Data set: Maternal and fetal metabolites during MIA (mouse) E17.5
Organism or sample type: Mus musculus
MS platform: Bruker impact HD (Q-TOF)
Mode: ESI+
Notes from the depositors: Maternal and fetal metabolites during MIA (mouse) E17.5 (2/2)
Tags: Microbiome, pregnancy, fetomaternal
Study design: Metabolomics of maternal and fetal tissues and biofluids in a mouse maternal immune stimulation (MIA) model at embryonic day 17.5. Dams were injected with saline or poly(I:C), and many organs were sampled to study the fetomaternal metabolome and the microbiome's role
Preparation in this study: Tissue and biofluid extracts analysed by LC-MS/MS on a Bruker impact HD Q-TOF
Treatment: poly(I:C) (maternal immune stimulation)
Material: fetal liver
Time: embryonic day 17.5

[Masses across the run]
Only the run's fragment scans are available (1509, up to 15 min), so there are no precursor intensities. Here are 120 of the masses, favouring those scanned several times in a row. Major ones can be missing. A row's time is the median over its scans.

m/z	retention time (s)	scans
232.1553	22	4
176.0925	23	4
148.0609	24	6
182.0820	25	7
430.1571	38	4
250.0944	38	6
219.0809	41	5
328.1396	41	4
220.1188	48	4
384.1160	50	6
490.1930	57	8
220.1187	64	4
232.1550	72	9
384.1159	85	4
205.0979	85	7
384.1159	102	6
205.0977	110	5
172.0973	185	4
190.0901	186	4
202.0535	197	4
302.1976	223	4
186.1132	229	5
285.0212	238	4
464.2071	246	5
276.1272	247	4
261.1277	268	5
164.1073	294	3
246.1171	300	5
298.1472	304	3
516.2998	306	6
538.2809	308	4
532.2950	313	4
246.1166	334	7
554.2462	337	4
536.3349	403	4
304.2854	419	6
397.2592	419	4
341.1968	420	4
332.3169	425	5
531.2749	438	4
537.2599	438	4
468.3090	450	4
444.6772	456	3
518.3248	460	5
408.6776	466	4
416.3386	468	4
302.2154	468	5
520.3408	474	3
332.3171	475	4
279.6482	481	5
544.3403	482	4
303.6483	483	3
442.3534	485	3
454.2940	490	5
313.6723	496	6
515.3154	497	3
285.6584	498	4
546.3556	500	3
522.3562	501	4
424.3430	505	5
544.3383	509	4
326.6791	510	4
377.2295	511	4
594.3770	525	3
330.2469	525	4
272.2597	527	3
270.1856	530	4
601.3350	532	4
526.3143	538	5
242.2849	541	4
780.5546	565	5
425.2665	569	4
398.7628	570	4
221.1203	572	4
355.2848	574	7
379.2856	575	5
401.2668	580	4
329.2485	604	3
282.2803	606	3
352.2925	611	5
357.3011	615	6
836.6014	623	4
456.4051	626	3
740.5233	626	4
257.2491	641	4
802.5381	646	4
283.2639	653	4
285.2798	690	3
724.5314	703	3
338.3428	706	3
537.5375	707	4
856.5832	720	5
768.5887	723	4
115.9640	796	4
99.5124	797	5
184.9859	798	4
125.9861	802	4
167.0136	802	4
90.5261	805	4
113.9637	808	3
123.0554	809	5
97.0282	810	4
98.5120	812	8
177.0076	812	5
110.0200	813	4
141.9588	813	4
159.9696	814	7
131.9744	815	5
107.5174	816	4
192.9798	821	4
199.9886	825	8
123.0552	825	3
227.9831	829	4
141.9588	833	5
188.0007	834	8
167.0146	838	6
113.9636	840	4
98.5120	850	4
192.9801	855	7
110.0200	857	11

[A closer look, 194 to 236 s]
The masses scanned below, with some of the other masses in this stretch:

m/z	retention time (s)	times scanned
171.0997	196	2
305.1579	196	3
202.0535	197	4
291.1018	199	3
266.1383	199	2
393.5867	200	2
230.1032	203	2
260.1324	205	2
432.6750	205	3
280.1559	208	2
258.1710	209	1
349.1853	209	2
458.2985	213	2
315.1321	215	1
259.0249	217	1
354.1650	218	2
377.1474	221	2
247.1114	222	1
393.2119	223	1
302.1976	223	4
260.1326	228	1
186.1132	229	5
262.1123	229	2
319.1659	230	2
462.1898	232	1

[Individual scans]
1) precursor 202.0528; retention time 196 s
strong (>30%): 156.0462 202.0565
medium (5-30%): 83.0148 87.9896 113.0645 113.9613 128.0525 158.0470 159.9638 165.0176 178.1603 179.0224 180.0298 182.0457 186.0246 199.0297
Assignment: Mass differences fit HF to 182.0457, CH2O2 to 156.0462, C2H2O3 to 128.0525.

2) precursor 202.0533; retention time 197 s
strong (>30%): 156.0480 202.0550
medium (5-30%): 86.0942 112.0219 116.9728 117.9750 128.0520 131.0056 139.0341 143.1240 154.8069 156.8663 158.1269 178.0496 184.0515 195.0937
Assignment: Mass differences fit CH2O2 to 156.0480. Assigned ions: 156.0480 C7H10NOS+, 128.0520 C6H10NS+, 112.0219 C5H6NS+. Likely formula C8H11NO3S ([M+H]+, ion C8H12NO3S+). Estimated probability 0.81.

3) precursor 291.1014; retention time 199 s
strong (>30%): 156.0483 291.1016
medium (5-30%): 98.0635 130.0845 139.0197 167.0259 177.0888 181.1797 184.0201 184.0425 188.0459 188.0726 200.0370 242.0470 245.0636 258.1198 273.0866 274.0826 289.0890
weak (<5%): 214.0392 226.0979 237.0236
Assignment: Mass differences fit C3H9NO2 to 200.0370.

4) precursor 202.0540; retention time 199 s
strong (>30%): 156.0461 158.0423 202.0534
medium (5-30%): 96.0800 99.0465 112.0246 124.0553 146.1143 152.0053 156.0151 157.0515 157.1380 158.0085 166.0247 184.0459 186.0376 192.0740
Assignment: Ion formula probably C8H12NO3S+. A better scan would help confirm this.

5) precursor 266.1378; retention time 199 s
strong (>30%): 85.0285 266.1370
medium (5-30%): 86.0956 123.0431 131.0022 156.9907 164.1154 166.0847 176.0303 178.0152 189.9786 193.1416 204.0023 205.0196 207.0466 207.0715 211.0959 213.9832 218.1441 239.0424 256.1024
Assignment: Ion formula probably C14H20NO4+. A better scan would help confirm this.

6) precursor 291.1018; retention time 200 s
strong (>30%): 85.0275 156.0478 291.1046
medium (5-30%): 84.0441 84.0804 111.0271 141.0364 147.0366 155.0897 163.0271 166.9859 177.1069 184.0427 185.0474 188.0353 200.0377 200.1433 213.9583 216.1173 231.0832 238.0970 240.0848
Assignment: Mass differences fit C3H9NO2 to 200.0377. By mass alone: 84.0804 C5H10N+, 84.0441 C4H6NO+. Candidate ion formulas, none certain: C11H19N2O5S+, score 0.14.

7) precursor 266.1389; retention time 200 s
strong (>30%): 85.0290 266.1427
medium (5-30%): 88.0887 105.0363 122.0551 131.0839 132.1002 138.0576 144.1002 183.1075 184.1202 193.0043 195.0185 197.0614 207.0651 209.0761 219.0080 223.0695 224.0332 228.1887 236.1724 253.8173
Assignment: Mass differences fit C3H9N to 207.0651. By mass alone: 85.0290 C4H5O2+.

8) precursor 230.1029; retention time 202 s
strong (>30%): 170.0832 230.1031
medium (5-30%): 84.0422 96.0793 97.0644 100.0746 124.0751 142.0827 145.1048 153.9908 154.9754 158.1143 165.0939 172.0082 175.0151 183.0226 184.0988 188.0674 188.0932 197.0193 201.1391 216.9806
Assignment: Mass differences fit C2H2O to 188.0932. Ion formula probably C10H16NO5+. A better scan would help confirm this.

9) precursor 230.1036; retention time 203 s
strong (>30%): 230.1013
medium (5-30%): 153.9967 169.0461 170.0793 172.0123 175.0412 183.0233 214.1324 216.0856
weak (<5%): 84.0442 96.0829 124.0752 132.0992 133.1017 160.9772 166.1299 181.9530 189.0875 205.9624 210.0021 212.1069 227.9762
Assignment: Mass differences fit C6H10O4 to 84.0442. Ion formula probably C10H16NO5+. A better scan would help confirm this.

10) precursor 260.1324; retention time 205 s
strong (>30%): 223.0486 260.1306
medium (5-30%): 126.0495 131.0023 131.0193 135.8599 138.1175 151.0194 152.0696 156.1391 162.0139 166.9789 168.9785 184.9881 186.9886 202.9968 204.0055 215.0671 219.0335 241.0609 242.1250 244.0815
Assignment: By mass alone: 156.1391 C9H18NO+.

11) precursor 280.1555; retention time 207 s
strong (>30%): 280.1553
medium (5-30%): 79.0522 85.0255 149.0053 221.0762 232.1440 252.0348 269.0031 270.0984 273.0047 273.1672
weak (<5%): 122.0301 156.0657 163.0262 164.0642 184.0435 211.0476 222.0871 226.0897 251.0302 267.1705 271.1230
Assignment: Ion formula probably C15H22NO4+. A better scan would help confirm this.

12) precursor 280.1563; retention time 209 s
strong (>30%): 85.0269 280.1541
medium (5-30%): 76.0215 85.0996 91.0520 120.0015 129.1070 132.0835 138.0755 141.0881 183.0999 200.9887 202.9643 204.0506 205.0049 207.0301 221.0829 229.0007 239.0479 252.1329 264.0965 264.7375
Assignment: Mass differences fit C3H9N to 221.0829. Ion formula probably C15H22NO4+. A better scan would help confirm this.

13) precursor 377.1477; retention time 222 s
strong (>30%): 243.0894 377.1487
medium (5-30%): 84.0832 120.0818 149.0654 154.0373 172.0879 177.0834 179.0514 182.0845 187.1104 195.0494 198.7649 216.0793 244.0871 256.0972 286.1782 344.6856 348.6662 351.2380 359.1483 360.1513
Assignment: [M+H]+ of C17H20N4O6; best candidate, uncertain: Riboflavin, Cc1cc2nc3c(=O)[nH]c(=O)nc-3n(CC(O)C(O)C(O)CO)c2cc1C. Estimated probability 0.56.
Ranked candidates for C17H20N4O6 [M+H]+:
56% Riboflavin, Cc1cc2nc3c(=O)[nH]c(=O)nc-3n(CC(O)C(O)C(O)CO)c2cc1C
6% Cc1ccc2c(nc3c(=O)[nH]c(=O)nc-3n2CC(O)C(O)C(O)CO)c1C
38% none of these

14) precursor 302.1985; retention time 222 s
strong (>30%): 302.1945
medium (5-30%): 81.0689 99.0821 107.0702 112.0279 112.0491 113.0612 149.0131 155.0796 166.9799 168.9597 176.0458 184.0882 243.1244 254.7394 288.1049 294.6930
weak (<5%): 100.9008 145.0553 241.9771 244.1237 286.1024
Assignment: Mass differences fit C3H9N to 243.1244. Composition C15H28NO5+; not identified further. A better scan would help confirm this.

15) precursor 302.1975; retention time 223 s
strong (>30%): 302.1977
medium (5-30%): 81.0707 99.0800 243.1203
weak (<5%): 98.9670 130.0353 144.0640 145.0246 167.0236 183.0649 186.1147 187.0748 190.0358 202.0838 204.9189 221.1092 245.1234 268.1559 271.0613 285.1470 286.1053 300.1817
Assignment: Composition C15H28NO5+; not identified further. A better scan would help confirm this.

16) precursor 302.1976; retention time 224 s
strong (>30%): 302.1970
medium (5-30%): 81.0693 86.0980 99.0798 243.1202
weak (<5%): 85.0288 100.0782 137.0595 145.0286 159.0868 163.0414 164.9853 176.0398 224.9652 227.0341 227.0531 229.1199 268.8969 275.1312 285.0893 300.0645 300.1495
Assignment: Composition C15H28NO5+; not identified further. A better scan would help confirm this.

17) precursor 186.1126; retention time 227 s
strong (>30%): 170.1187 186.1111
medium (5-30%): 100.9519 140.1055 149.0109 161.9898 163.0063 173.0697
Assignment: Composition C9H16NO3+; not identified further.

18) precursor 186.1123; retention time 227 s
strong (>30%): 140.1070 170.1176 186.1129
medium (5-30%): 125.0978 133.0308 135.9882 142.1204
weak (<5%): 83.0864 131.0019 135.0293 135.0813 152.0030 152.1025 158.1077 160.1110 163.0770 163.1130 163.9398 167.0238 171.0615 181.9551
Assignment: Mass differences fit CH2O2 to 140.1070. Likely formula C9H15NO3 ([M+H]+, ion C9H16NO3+).

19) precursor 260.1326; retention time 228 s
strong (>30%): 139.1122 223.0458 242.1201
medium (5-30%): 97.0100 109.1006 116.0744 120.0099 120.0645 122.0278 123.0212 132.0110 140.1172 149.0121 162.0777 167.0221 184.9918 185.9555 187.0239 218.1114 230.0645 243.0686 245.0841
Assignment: Ion formula probably C12H22NO3S+. Estimated probability 0.55.

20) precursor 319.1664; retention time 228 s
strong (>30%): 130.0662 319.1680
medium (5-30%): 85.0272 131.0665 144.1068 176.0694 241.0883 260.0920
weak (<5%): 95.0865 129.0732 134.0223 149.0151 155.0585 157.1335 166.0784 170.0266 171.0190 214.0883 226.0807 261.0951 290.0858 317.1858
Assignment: Mass differences fit C3H9N to 260.0920. [M+H]+ of C17H22N2O4; best candidate, uncertain: C[N+](C)(C)CC(CC(=O)[O-])OC(=O)Cc1c[nH]c2ccccc12. Estimated probability 0.58.
Ranked candidates for C17H22N2O4 [M+H]+:
58% C[N+](C)(C)CC(CC(=O)[O-])OC(=O)Cc1c[nH]c2ccccc12
42% none of these

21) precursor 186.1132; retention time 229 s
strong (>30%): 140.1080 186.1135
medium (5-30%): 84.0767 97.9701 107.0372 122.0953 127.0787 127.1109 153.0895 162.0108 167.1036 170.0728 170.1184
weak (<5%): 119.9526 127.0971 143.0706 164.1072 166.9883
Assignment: Mass differences fit CH2O2 to 140.1080. Likely formula C9H15NO3 ([M+H]+, ion C9H16NO3+). Estimated probability 0.76.

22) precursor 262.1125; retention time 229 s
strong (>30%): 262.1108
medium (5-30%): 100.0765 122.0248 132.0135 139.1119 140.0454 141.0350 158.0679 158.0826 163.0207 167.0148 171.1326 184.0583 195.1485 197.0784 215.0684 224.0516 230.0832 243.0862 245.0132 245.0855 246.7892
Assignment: Mass differences fit NH3 to 245.0855. By mass alone: 100.0765 C5H10NO+.

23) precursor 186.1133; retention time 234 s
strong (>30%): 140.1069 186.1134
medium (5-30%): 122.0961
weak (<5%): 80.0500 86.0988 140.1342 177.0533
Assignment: Mass differences fit CH2O2 to 140.1069, CH2O2 + H2O to 122.0961. Fragments: 140.1069 C8H14NO+, 122.0961 C8H12N+, 80.0500 C5H6N+. Likely formula C9H15NO3 ([M+H]+, ion C9H16NO3+). Estimated probability 0.88. Likely class: Carboxylic acids and derivatives.

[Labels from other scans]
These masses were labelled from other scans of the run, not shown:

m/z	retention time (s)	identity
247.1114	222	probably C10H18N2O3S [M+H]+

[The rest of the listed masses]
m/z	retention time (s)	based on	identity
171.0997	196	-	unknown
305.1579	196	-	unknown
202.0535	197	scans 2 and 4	probably C8H11NO3S [M+H]+
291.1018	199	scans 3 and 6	unknown
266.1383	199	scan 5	tentatively C14H20NO4+
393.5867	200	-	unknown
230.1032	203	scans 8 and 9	tentatively C10H16NO5+
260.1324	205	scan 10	unknown
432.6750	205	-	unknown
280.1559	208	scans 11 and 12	tentatively C15H22NO4+
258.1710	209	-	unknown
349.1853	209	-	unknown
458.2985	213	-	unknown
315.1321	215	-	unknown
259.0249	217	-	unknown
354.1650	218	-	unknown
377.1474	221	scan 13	tentatively Riboflavin, C17H20N4O6 [M+H]+
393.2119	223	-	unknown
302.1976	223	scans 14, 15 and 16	probably C15H28NO5+
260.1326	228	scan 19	tentatively C12H22NO3S+
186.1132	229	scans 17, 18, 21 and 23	probably C9H15NO3 [M+H]+
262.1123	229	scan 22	unknown
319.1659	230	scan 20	tentatively C[N+](C)(C)CC(CC(=O)[O-])OC(=O)Cc1c[nH]c2ccccc12, C17H22N2O4 [M+H]+
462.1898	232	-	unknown